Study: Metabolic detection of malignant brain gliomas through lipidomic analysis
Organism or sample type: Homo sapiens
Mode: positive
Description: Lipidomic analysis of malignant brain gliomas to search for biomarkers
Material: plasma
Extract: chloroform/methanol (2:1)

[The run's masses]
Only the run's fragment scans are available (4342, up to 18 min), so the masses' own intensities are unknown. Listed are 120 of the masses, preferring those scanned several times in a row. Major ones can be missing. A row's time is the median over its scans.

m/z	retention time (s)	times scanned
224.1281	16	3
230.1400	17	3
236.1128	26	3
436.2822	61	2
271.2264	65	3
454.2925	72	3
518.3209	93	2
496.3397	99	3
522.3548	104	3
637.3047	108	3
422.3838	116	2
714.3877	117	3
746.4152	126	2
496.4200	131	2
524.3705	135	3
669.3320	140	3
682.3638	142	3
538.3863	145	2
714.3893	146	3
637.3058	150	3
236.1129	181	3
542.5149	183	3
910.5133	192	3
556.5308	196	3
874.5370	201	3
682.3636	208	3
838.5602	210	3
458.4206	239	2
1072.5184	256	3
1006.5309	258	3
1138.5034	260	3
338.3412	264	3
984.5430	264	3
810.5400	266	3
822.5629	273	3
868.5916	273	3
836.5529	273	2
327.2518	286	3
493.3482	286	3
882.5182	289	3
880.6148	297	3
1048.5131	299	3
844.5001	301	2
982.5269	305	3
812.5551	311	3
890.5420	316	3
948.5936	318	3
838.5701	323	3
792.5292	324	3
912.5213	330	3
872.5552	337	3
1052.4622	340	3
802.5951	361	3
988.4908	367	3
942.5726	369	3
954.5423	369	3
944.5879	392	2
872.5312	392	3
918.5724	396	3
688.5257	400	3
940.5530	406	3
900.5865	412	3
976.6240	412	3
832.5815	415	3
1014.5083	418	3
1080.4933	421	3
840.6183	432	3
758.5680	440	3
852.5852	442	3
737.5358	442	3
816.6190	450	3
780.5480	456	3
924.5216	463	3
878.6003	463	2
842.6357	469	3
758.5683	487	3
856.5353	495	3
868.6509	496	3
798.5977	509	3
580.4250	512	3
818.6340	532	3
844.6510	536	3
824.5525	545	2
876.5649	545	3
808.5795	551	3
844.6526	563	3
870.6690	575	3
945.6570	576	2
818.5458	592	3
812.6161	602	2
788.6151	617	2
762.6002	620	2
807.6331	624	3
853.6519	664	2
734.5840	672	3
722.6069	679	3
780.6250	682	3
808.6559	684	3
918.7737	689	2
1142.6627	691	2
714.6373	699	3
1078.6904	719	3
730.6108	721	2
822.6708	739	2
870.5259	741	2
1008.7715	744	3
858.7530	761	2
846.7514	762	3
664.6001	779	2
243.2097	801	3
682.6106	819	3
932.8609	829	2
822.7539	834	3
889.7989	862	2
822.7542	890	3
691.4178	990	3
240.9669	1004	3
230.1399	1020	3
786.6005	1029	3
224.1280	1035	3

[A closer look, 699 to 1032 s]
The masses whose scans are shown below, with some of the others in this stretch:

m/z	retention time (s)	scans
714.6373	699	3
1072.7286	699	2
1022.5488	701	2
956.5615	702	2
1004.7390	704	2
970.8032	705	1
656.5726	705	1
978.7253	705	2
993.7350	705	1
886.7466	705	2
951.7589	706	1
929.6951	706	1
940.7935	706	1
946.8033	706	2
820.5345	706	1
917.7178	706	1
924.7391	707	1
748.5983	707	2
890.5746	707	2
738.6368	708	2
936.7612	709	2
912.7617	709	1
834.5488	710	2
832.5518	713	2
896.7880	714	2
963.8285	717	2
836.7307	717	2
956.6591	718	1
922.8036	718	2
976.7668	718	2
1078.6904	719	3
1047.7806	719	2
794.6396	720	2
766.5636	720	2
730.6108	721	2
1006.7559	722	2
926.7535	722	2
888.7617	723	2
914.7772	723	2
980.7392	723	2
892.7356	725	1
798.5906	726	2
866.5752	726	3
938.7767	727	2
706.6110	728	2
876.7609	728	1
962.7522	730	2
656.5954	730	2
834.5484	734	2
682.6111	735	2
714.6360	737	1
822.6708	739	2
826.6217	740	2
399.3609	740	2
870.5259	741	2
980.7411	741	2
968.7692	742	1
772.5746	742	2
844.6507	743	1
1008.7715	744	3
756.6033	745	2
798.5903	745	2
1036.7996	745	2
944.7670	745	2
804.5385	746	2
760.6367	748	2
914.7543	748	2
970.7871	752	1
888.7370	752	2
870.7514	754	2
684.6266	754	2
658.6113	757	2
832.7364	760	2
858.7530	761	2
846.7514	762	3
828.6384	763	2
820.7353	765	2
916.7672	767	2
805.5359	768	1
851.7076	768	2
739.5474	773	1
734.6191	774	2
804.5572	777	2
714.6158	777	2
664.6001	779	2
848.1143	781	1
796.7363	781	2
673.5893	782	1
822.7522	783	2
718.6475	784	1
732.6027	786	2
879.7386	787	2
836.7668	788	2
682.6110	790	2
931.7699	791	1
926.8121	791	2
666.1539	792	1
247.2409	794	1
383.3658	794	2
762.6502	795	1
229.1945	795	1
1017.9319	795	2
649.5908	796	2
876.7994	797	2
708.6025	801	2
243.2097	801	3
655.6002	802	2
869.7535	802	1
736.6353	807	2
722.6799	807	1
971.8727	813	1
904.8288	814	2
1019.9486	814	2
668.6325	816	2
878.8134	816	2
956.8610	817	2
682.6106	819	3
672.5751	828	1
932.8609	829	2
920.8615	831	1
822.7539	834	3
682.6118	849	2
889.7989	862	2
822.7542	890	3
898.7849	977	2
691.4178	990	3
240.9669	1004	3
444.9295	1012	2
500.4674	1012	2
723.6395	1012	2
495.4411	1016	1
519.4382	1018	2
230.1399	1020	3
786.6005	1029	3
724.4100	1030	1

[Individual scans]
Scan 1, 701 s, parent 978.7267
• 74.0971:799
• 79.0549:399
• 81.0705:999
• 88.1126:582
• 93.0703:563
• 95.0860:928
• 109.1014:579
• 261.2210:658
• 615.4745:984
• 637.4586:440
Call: Best ion formula, uncertain: C58H101NNaO9+. This ion alone may not settle the call.
Fragment ions: 74.0971 = C4H12N+ | 79.0549 = C6H7+ | 81.0705 = C6H9+ | 88.1126 = C5H14N+ | 93.0703 = C7H9+ | 95.0860 = C7H11+ | 109.1014 = C8H13+ | 615.4745 = C40H64NaO3+

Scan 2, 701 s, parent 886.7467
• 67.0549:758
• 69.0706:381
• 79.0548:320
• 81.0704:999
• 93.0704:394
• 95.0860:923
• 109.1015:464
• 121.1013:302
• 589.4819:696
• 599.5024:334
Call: Best ion formula, uncertain: C55H100NO7+.
Fragment ions: 67.0549 = C5H7+ | 69.0706 = C5H9+ | 79.0548 = C6H7+ | 81.0704 = C6H9+ | 93.0704 = C7H9+ | 95.0860 = C7H11+ | 109.1015 = C8H13+ | 121.1013 = C9H13+ | 589.4819 = C37H65O5+ | 599.5024 = C39H67O4+

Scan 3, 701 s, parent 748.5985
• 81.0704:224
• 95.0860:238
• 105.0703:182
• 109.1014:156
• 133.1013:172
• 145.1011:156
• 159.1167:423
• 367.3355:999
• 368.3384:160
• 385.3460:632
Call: Low-mass fragments fit 133.1013 C10H13+, 109.1014 C8H13+, 105.0703 C8H9+, 95.0860 C7H11+, 81.0704 C6H9+.

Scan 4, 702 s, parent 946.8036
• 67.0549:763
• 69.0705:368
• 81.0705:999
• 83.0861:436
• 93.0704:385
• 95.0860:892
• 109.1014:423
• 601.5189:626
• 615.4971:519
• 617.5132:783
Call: Best ion formula, uncertain: C58H108NO8+.
Fragment ions: 67.0549 = C5H7+ | 69.0705 = C5H9+ | 81.0705 = C6H9+ | 83.0861 = C6H11+ | 93.0704 = C7H9+ | 95.0860 = C7H11+ | 109.1014 = C8H13+ | 601.5189 = C39H69O4+ | 615.4971 = C39H67O5+ | 617.5132 = C39H69O5+

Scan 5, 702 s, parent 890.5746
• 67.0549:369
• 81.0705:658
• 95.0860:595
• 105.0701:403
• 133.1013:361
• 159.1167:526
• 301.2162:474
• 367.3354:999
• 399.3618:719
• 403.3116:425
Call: Low-mass fragments fit 133.1013 C10H13+, 105.0701 C8H9+, 95.0860 C7H11+, 81.0705 C6H9+, 67.0549 C5H7+.

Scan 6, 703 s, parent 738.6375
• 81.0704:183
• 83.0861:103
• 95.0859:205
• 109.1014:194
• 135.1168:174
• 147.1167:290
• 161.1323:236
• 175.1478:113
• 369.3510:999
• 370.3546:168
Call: [M+NH4]+ of C48H80O4; a weak lead is CCCCCC1CCC(C2CCC(OC(=O)CCC(=O)OC3CCC4(C)C(=CCC5C4CCC4(C)C(C(C)CCCC(C)C)CCC54)C3)CC2)CC1 or something close to it. Class: Steroids and steroid derivatives.
Fragment ions: 81.0704 = C6H9+ | 83.0861 = C6H11+ | 95.0859 = C7H11+ | 109.1014 = C8H13+ | 135.1168 = C10H15+ | 147.1167 = C11H15+ | 161.1323 = C12H17+ | 175.1478 = C13H19+ | 369.3510 = C27H45+
Candidates for C48H80O4 [M+NH4]+, with the chance of each: CCCCCC1CCC(C2CCC(OC(=O)CCC(=O)OC3CCC4(C)C(=CCC5C4CCC4(C)C(C(C)CCCC(C)C)CCC54)C3)CC2)CC1 (0.22) | CCCCCc1cc(CO)c(CCCCCCCCCCC(=O)OC2CCC3(C)C(=CCC4C3CCC3(C)C(C(C)CCCC(C)C)CCC43)C2)o1 (in silico) (0.03) | something else (0.75)

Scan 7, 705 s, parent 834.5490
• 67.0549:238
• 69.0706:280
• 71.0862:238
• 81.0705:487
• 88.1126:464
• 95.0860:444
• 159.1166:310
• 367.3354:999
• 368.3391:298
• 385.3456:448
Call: Low-mass fragments fit 95.0860 C7H11+, 88.1126 C5H14N+, 81.0705 C6H9+, 71.0862 C5H11+, 69.0706 C5H9+, 67.0549 C5H7+.

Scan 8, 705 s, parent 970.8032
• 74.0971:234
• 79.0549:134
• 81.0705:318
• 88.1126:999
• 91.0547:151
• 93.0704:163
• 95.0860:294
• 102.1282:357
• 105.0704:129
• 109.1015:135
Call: Low-mass fragments fit 109.1015 C8H13+, 105.0704 C8H9+, 102.1282 C6H16N+, 95.0860 C7H11+, 93.0704 C7H9+, 91.0547 C7H7+, 88.1126 C5H14N+, 81.0705 C6H9+, 79.0549 C6H7+, 74.0971 C4H12N+. Often a marker: 91.0547 (benzyl or tropylium); isomers are possible.

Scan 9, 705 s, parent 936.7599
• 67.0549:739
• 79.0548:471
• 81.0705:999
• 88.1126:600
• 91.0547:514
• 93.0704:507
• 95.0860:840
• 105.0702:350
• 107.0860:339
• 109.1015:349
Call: Composition C57H103NNaO7+; not identified further. This ion alone may not settle the call.
Fragment ions: 67.0549 = C5H7+ | 79.0548 = C6H7+ | 81.0705 = C6H9+ | 88.1126 = C5H14N+ | 91.0547 = C7H7+ | 93.0704 = C7H9+ | 95.0860 = C7H11+ | 105.0702 = C8H9+ | 107.0860 = C8H11+ | 109.1015 = C8H13+

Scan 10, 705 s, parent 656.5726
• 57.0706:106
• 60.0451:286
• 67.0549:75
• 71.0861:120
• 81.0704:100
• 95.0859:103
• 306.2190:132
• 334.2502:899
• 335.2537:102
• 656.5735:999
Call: Low-mass fragments fit 95.0859 C7H11+, 81.0704 C6H9+, 71.0861 C5H11+, 67.0549 C5H7+, 60.0451 C2H6NO+, 57.0706 C4H9+.

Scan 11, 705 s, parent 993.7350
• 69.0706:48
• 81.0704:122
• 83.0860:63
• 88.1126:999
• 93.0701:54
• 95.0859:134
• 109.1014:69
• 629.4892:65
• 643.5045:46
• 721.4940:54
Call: Low-mass fragments fit 109.1014 C8H13+, 95.0859 C7H11+, 93.0701 C7H9+, 88.1126 C5H14N+, 83.0860 C6H11+, 81.0704 C6H9+.

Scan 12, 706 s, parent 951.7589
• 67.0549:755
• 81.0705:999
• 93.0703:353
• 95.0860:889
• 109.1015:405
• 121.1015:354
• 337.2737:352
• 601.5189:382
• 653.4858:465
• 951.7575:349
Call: Low-mass fragments fit 121.1015 C9H13+, 109.1015 C8H13+, 95.0860 C7H11+, 93.0703 C7H9+, 81.0705 C6H9+, 67.0549 C5H7+.

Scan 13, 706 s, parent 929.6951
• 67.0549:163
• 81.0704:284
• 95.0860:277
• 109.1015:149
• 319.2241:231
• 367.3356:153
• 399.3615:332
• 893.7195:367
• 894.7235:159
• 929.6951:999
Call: Mass differences fit HCl to 893.7195. Low-mass fragments fit 109.1015 C8H13+, 95.0860 C7H11+, 81.0704 C6H9+, 67.0549 C5H7+.

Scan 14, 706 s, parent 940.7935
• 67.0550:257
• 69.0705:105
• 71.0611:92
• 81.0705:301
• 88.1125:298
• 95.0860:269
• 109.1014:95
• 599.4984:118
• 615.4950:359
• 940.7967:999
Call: Best ion formula, uncertain: C57H107NNaO7+. This ion alone may not settle the call.
Fragment ions: 67.0550 = C5H7+ | 69.0705 = C5H9+ | 81.0705 = C6H9+ | 88.1125 = C5H14N+ | 95.0860 = C7H11+ | 109.1014 = C8H13+ | 599.4984 = C37H68NaO4+ | 615.4950 = C37H68NaO5+ | 940.7967 = precursor

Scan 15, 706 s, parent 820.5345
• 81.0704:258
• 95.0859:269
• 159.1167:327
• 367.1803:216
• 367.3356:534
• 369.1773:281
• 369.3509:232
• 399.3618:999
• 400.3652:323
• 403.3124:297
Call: Low-mass fragments fit 95.0859 C7H11+, 81.0704 C6H9+.

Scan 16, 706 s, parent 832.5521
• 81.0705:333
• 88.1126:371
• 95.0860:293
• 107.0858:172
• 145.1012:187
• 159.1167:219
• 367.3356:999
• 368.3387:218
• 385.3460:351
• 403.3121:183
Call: Low-mass fragments fit 107.0858 C8H11+, 95.0860 C7H11+, 88.1126 C5H14N+, 81.0705 C6H9+.

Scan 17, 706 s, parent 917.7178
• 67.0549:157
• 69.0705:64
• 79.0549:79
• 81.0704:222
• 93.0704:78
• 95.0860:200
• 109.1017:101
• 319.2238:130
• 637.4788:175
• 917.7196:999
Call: Best ion formula, uncertain: C57H98NaO7+.
Fragment ions: 67.0549 = C5H7+ | 69.0705 = C5H9+ | 79.0549 = C6H7+ | 81.0704 = C6H9+ | 93.0704 = C7H9+ | 95.0860 = C7H11+ | 109.1017 = C8H13+ | 319.2238 = C18H32NaO3+ | 637.4788 = C39H66NaO5+ | 917.7196 = precursor

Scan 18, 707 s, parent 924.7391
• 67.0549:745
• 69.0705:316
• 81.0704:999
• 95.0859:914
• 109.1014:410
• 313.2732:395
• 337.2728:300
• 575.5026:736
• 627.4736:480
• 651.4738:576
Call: Best ion formula, uncertain: C56H100NaO8+.

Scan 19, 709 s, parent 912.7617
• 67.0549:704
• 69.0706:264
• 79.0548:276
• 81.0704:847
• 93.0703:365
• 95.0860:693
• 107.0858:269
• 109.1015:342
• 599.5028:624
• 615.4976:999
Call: Best ion formula, uncertain: C57H102NO7+.
Fragment ions: 67.0549 = C5H7+ | 69.0706 = C5H9+ | 79.0548 = C6H7+ | 81.0704 = C6H9+ | 93.0703 = C7H9+ | 95.0860 = C7H11+ | 107.0858 = C8H11+ | 109.1015 = C8H13+ | 599.5028 = C39H67O4+ | 615.4976 = C39H67O5+

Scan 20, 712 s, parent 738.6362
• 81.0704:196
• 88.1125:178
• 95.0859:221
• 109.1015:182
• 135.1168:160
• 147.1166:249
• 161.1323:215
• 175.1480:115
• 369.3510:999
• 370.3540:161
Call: [M+NH4]+ of C48H80O4; a weak lead is CCCCCC1CCC(C2CCC(OC(=O)CCC(=O)OC3CCC4(C)C(=CCC5C4CCC4(C)C(C(C)CCCC(C)C)CCC54)C3)CC2)CC1 or something close to it. Class: Steroids and steroid derivatives.
Fragment ions: 81.0704 = C6H9+ | 95.0859 = C7H11+ | 109.1015 = C8H13+ | 135.1168 = C10H15+ | 147.1166 = C11H15+ | 161.1323 = C12H17+ | 175.1480 = C13H19+ | 369.3510 = C27H45+
Candidates for C48H80O4 [M+NH4]+, with the chance of each: CCCCCC1CCC(C2CCC(OC(=O)CCC(=O)OC3CCC4(C)C(=CCC5C4CCC4(C)C(C(C)CCCC(C)C)CCC54)C3)CC2)CC1 (0.22) | CCCCCc1cc(CO)c(CCCCCCCCCCC(=O)OC2CCC3(C)C(=CCC4C3CCC3(C)C(C(C)CCCC(C)C)CCC43)C2)o1 (in silico) (0.03) | something else (0.75)

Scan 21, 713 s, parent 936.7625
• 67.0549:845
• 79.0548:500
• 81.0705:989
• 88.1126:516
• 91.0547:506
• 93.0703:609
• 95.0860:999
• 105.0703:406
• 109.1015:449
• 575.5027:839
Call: Best ion formula, uncertain: C59H102NO7+.
Fragment ions: 67.0549 = C5H7+ | 79.0548 = C6H7+ | 81.0705 = C6H9+ | 91.0547 = C7H7+ | 93.0703 = C7H9+ | 95.0860 = C7H11+ | 105.0703 = C8H9+ | 109.1015 = C8H13+ | 575.5027 = C37H67O4+

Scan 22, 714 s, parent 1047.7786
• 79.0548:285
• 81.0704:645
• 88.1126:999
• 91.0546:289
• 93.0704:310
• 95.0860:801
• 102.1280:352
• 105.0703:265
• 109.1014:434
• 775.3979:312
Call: Low-mass fragments fit 109.1014 C8H13+, 105.0703 C8H9+, 102.1280 C6H16N+, 95.0860 C7H11+, 93.0704 C7H9+, 91.0546 C7H7+, 88.1126 C5H14N+, 81.0704 C6H9+, 79.0548 C6H7+. Often a marker: 91.0546 (benzyl or tropylium); isomers are possible.

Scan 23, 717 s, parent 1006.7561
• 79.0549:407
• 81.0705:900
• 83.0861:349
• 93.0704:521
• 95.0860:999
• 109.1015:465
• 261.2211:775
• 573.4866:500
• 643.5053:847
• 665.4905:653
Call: Low-mass fragments fit 109.1015 C8H13+, 95.0860 C7H11+, 93.0704 C7H9+, 83.0861 C6H11+, 81.0705 C6H9+, 79.0549 C6H7+.

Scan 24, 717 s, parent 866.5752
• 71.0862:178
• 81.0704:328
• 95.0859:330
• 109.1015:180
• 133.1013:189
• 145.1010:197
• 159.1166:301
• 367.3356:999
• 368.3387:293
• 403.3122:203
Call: Low-mass fragments fit 133.1013 C10H13+, 109.1015 C8H13+, 95.0859 C7H11+, 81.0704 C6H9+, 71.0862 C5H11+.

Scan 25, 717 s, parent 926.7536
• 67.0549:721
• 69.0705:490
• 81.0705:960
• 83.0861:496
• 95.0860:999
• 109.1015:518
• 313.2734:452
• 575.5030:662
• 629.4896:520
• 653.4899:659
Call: Low-mass fragments fit 109.1015 C8H13+, 95.0860 C7H11+, 83.0861 C6H11+, 81.0705 C6H9+, 69.0705 C5H9+, 67.0549 C5H7+.

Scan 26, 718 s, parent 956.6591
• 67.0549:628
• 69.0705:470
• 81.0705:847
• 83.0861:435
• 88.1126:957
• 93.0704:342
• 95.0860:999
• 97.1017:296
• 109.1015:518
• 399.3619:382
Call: Low-mass fragments fit 109.1015 C8H13+, 97.1017 C7H13+, 95.0860 C7H11+, 93.0704 C7H9+, 88.1126 C5H14N+, 83.0861 C6H11+, 81.0705 C6H9+, 69.0705 C5H9+, 67.0549 C5H7+.

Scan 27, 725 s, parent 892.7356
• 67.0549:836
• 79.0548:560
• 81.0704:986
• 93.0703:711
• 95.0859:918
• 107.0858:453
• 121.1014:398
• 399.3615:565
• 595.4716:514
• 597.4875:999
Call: Composition C57H98NO6+; not identified further.
Fragment ions: 67.0549 = C5H7+ | 79.0548 = C6H7+ | 81.0704 = C6H9+ | 93.0703 = C7H9+ | 95.0859 = C7H11+ | 107.0858 = C8H11+ | 121.1014 = C9H13+ | 399.3615 = C28H47O+ | 595.4716 = C39H63O4+ | 597.4875 = C39H65O4+

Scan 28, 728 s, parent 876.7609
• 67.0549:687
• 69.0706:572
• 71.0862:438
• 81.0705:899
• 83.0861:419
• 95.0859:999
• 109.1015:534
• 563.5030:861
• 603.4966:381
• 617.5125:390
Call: Composition C54H102NO7+; not identified further. Class: Glycerolipids.
Fragment ions: 67.0549 = C5H7+ | 69.0706 = C5H9+ | 71.0862 = C5H11+ | 81.0705 = C6H9+ | 83.0861 = C6H11+ | 95.0859 = C7H11+ | 109.1015 = C8H13+ | 563.5030 = C36H67O4+ | 603.4966 = C38H67O5+ | 617.5125 = C39H69O5+

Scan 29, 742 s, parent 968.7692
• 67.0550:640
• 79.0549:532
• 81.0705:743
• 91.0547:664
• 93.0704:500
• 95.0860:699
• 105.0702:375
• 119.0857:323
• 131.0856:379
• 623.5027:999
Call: Composition C63H102NO6+; not identified further. Class: Glycerolipids. This scan alone may not settle the call.
Fragment ions: 67.0550 = C5H7+ | 79.0549 = C6H7+ | 81.0705 = C6H9+ | 91.0547 = C7H7+ | 93.0704 = C7H9+ | 95.0860 = C7H11+ | 105.0702 = C8H9+ | 119.0857 = C9H11+ | 131.0856 = C10H11+ | 623.5027 = C41H67O4+

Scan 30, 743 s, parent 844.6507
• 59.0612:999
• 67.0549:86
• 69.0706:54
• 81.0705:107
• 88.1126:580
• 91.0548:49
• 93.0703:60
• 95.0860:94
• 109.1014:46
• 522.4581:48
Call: Low-mass fragments fit 95.0860 C7H11+, 93.0703 C7H9+, 88.1126 C5H14N+, 81.0705 C6H9+, 69.0706 C5H9+, 67.0549 C5H7+, 59.0612 C2H7N2+.

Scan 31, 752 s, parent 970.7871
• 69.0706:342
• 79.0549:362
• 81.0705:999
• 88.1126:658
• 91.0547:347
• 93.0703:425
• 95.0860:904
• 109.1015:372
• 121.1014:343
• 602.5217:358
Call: Best ion formula, uncertain: C63H104NO6+.
Fragment ions: 69.0706 = C5H9+ | 79.0549 = C6H7+ | 81.0705 = C6H9+ | 91.0547 = C7H7+ | 93.0703 = C7H9+ | 95.0860 = C7H11+ | 109.1015 = C8H13+ | 121.1014 = C9H13+

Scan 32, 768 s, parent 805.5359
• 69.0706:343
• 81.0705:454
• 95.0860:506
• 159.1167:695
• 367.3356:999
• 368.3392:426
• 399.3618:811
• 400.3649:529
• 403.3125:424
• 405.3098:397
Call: Low-mass fragments fit 95.0860 C7H11+, 81.0705 C6H9+, 69.0706 C5H9+.

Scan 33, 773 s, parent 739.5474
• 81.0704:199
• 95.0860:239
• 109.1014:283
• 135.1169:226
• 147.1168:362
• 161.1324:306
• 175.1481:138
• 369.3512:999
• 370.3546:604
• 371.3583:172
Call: Low-mass fragments fit 135.1169 C10H15+, 109.1014 C8H13+, 95.0860 C7H11+, 81.0704 C6H9+.

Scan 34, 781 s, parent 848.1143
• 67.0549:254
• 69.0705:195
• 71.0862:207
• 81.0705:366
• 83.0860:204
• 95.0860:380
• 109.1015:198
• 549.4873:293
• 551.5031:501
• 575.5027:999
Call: Low-mass fragments fit 109.1015 C8H13+, 95.0860 C7H11+, 83.0860 C6H11+, 81.0705 C6H9+, 71.0862 C5H11+, 69.0705 C5H9+, 67.0549 C5H7+.

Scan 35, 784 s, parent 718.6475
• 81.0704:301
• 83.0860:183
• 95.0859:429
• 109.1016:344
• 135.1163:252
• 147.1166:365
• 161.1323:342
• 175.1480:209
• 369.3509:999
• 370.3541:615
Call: [M+NH4]+ of CE 22:4, C49H80O2 (rule-based lipid annotation).
Fragment ions: 81.0704 = C6H9+ | 83.0860 = C6H11+ | 95.0859 = C7H11+ | 109.1016 = C8H13+ | 135.1163 = C10H15+ | 147.1166 = C11H15+ | 161.1323 = C12H17+ | 175.1480 = C13H19+ | 369.3509 = C27H45+

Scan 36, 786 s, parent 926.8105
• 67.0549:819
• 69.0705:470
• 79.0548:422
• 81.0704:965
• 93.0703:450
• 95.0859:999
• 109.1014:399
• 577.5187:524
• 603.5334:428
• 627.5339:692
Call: [M+NH4]+ of TG 56:5, C59H104O6 (rule-based lipid annotation).
Fragment ions: 67.0549 = C5H7+ | 69.0705 = C5H9+ | 79.0548 = C6H7+ | 81.0704 = C6H9+ | 93.0703 = C7H9+ | 95.0859 = C7H11+ | 109.1014 = C8H13+ | 577.5187 = C37H69O4+ | 603.5334 = C39H71O4+ | 627.5339 = C41H71O4+

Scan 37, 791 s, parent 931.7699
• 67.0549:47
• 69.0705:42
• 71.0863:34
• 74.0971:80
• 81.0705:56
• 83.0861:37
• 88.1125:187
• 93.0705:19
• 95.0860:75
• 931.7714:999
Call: Appears at about the same time as scan 36, and the two masses fit one molecule, C59H104O6, as [M+NH4]+ there and [M+Na]+ here. That would make the ion C59H104NaO6+.
Fragment ions: 67.0549 = C5H7+ | 69.0705 = C5H9+ | 71.0863 = C5H11+ | 81.0705 = C6H9+ | 83.0861 = C6H11+ | 93.0705 = C7H9+ | 95.0860 = C7H11+ | 931.7714 = precursor

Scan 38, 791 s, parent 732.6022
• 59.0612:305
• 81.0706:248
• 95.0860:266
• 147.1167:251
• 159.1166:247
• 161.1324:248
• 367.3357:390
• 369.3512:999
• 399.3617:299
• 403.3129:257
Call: Best ion formula, uncertain: C47H83KNO2+. This ion alone may not settle the call.
Fragment ions: 81.0706 = C6H9+ | 95.0860 = C7H11+ | 147.1167 = C11H15+ | 159.1166 = C12H15+ | 161.1324 = C12H17+ | 367.3357 = C27H43+ | 369.3512 = C27H45+ | 399.3617 = C28H47O+

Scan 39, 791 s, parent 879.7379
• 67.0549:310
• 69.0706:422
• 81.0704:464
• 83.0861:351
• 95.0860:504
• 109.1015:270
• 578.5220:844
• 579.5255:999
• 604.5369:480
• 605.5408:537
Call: Best ion formula, uncertain: C55H100NaO6+. Class: Glycerolipids. This scan alone may not settle the call.
Fragment ions: 67.0549 = C5H7+ | 69.0706 = C5H9+ | 81.0704 = C6H9+ | 83.0861 = C6H11+ | 95.0860 = C7H11+ | 109.1015 = C8H13+

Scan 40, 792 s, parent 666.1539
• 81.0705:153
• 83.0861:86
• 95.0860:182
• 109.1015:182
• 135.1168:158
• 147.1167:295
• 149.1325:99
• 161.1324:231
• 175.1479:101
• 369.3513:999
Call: Low-mass fragments fit 135.1168 C10H15+, 109.1015 C8H13+, 95.0860 C7H11+, 83.0861 C6H11+, 81.0705 C6H9+.

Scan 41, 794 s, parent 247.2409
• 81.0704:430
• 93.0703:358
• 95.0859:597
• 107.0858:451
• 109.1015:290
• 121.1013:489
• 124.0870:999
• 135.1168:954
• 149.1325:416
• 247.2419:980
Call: Composition C18H31+; not identified further.
Fragment ions: 81.0704 = C6H9+ | 93.0703 = C7H9+ | 95.0859 = C7H11+ | 107.0858 = C8H11+ | 109.1015 = C8H13+ | 121.1013 = C9H13+ | 135.1168 = C10H15+ | 149.1325 = C11H17+ | 247.2419 = precursor

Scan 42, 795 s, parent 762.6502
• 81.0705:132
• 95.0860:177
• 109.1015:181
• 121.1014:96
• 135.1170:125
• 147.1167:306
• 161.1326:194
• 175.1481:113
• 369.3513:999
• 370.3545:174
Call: Low-mass fragments fit 135.1170 C10H15+, 121.1014 C9H13+, 109.1015 C8H13+, 95.0860 C7H11+, 81.0705 C6H9+.

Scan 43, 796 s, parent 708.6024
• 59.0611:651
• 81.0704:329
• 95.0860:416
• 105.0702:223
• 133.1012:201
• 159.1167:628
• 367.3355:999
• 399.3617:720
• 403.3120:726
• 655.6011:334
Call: Best ion formula, uncertain: C44H83ClNO3+.
Fragment ions: 81.0704 = C6H9+ | 95.0860 = C7H11+ | 105.0702 = C8H9+ | 133.1012 = C10H13+ | 159.1167 = C12H15+ | 367.3355 = C27H43+

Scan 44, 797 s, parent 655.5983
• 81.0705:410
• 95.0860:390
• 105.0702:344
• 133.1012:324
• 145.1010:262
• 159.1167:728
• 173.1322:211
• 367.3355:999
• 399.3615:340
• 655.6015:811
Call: C44H79O3+; most likely C44H78O3 as [M+H]+. No structure assigned. Class: Steroids and steroid derivatives.
Fragment ions: 81.0705 = C6H9+ | 95.0860 = C7H11+ | 105.0702 = C8H9+ | 133.1012 = C10H13+ | 145.1010 = C11H13+ | 159.1167 = C12H15+ | 173.1322 = C13H17+ | 367.3355 = C27H43+ | 399.3615 = C28H47O+ | 655.6015 = precursor

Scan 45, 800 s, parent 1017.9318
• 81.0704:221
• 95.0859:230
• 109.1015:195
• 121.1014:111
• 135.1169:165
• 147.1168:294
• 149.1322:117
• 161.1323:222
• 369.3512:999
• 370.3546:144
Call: Low-mass fragments fit 135.1169 C10H15+, 121.1014 C9H13+, 109.1015 C8H13+, 95.0859 C7H11+, 81.0704 C6H9+.

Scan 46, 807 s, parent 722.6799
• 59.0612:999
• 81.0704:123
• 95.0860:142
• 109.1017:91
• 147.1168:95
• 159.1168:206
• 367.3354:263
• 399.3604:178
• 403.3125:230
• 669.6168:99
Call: Best ion formula, uncertain: C49H88NO2+. This scan alone may not settle the call. Much of the strong signal is not assigned to this ion.

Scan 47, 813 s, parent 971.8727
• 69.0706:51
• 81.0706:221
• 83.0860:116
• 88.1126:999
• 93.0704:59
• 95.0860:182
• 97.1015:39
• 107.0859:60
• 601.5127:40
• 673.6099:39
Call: Best ion formula, uncertain: C62H116NO6+. What was isolated is the M+1 isotope of that ion.

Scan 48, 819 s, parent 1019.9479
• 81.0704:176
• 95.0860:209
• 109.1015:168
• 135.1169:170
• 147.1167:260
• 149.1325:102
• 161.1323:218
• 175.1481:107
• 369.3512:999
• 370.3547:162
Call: Low-mass fragments fit 135.1169 C10H15+, 109.1015 C8H13+, 95.0860 C7H11+, 81.0704 C6H9+.

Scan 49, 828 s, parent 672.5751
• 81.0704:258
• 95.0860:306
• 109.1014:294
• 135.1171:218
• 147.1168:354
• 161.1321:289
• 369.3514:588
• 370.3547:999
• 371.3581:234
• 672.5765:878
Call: Best ion formula, uncertain: C45H76NaO2+. What was isolated is the M+1 isotope of that ion.

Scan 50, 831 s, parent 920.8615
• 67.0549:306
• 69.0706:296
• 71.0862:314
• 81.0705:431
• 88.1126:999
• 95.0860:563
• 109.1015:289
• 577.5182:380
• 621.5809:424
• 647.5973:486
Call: Best ion formula, uncertain: C58H114NO6+. Class: Glycerolipids.
Fragment ions: 67.0549 = C5H7+ | 69.0706 = C5H9+ | 71.0862 = C5H11+ | 81.0705 = C6H9+ | 95.0860 = C7H11+ | 109.1015 = C8H13+ | 577.5182 = C37H69O4+ | 621.5809 = C40H77O4+ | 647.5973 = C42H79O4+

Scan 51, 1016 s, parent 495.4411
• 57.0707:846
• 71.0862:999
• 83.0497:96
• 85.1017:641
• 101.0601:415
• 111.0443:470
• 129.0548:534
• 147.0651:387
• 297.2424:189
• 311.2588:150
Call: Ranked ion formulas (unconfirmed): C31H59O4+, score 0.79. Under C31H59O4+: fragments: 311.2588 C19H35O3+, 297.2424 C18H33O3+, 147.0651 C6H11O4+, 129.0548 C6H9O3+, 111.0443 C6H7O2+, 101.0601 C5H9O2+, 85.1017 C6H13+, 83.0497 C5H7O+, 71.0862 C5H11+, 57.0707 C4H9+.

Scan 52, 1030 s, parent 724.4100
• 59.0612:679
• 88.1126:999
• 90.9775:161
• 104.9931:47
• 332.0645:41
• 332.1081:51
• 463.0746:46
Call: Low-mass fragments fit 88.1126 C5H14N+, 59.0612 C2H7N2+.

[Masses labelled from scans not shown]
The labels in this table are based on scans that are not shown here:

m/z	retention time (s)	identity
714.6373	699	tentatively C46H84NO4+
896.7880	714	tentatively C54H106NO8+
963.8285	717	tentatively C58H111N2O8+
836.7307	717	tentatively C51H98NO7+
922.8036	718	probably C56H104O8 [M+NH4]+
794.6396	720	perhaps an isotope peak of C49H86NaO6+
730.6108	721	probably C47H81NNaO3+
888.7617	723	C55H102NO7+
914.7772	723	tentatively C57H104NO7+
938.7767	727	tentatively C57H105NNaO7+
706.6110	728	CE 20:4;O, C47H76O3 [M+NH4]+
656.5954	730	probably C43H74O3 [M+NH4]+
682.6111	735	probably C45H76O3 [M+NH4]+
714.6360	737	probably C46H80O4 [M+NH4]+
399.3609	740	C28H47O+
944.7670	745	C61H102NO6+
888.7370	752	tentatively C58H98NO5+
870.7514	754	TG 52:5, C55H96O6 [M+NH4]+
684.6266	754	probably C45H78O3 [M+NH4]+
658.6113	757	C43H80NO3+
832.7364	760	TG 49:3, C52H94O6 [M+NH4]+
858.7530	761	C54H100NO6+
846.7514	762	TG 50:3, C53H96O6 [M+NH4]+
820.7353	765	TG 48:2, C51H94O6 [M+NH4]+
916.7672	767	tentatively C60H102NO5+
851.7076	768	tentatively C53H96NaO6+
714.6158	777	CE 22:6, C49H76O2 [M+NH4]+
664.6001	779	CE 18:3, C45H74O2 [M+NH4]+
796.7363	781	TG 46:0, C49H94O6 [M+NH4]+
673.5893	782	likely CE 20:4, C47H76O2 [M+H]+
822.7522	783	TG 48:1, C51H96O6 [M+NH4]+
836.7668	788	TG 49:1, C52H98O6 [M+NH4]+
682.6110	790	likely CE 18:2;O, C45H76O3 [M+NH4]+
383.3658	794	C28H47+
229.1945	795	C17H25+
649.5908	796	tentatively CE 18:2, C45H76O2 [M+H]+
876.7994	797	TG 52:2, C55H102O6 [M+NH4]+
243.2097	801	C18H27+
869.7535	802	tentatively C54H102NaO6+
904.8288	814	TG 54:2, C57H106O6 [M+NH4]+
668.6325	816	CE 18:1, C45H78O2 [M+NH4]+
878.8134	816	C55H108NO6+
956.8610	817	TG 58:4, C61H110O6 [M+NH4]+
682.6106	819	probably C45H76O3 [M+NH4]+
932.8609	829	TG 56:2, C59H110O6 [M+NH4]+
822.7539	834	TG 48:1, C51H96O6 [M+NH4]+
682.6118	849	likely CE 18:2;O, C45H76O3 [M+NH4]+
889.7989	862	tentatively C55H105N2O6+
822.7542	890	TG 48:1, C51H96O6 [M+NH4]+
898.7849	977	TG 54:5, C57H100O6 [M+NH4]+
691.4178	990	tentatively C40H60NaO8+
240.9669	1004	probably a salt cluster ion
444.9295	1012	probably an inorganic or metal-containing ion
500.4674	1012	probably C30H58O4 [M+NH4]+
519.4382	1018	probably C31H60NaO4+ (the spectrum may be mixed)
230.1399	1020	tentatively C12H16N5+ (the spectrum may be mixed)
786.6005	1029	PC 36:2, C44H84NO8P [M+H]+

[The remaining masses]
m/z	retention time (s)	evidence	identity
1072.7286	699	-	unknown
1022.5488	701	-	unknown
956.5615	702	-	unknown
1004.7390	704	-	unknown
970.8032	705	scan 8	unknown
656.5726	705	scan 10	unknown
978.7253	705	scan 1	tentatively C58H101NNaO9+
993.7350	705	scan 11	unknown
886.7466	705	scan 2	tentatively C55H100NO7+
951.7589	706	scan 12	unknown
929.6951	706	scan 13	unknown
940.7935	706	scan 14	tentatively C57H107NNaO7+
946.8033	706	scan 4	tentatively C58H108NO8+
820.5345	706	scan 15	unknown
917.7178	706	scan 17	tentatively C57H98NaO7+
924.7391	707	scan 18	perhaps an isotope peak of C56H100NaO8+
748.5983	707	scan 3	unknown
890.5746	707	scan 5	unknown
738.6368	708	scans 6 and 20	tentatively CCCCCC1CCC(C2CCC(OC(=O)CCC(=O)OC3CCC4(C)C(=CCC5C4CCC4(C)C(C(C)CCCC(C)C)CCC54)C3)CC2)CC1 or an isomer, C48H80O4 [M+NH4]+
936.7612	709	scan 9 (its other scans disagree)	probably C57H103NNaO7+
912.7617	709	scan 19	tentatively C57H102NO7+
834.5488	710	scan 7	unknown
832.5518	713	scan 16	unknown
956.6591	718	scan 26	unknown
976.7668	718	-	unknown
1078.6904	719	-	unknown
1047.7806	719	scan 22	unknown
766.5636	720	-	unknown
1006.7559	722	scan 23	unknown
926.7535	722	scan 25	unknown
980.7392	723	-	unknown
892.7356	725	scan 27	C57H98NO6+
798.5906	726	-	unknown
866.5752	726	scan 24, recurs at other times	unknown (perhaps background, or a peak's tail)
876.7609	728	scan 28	C54H102NO7+
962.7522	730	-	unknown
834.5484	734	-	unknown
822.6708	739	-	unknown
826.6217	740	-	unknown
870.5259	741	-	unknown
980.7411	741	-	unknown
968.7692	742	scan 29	probably C63H102NO6+
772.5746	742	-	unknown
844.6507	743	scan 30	unknown
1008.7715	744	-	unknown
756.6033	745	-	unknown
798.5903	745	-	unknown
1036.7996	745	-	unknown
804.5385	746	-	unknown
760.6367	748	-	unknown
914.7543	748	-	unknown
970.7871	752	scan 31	tentatively C63H104NO6+
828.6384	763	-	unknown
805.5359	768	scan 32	unknown
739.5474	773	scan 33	unknown
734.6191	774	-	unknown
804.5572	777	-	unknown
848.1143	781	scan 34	unknown
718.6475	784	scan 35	CE 22:4, C49H80O2 [M+NH4]+
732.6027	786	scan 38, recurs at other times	tentatively C47H83KNO2+ (perhaps background, or a peak's tail)
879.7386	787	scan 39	tentatively C55H100NaO6+
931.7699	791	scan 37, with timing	probably [M+Na]+ of the molecule that gives 926.8121 (TG 56:5)
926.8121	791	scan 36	TG 56:5, C59H104O6 [M+NH4]+
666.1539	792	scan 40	unknown
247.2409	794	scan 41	C18H31+
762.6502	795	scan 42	unknown
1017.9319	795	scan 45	unknown
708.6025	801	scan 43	tentatively C44H83ClNO3+
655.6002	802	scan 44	probably C44H78O3 [M+H]+
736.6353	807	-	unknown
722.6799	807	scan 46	tentatively C49H88NO2+ (the spectrum may be mixed)
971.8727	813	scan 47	perhaps an isotope peak of C62H116NO6+
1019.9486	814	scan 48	unknown
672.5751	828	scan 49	perhaps an isotope peak of C45H76NaO2+
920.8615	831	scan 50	tentatively C58H114NO6+
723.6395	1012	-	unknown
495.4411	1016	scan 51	unknown
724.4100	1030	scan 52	unknown

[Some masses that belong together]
- At 791 s, 2 masses probably come from one molecule, TG 56:5 (C59H104O6): 926.8121 [M+NH4]+ and 931.7699 [M+Na]+.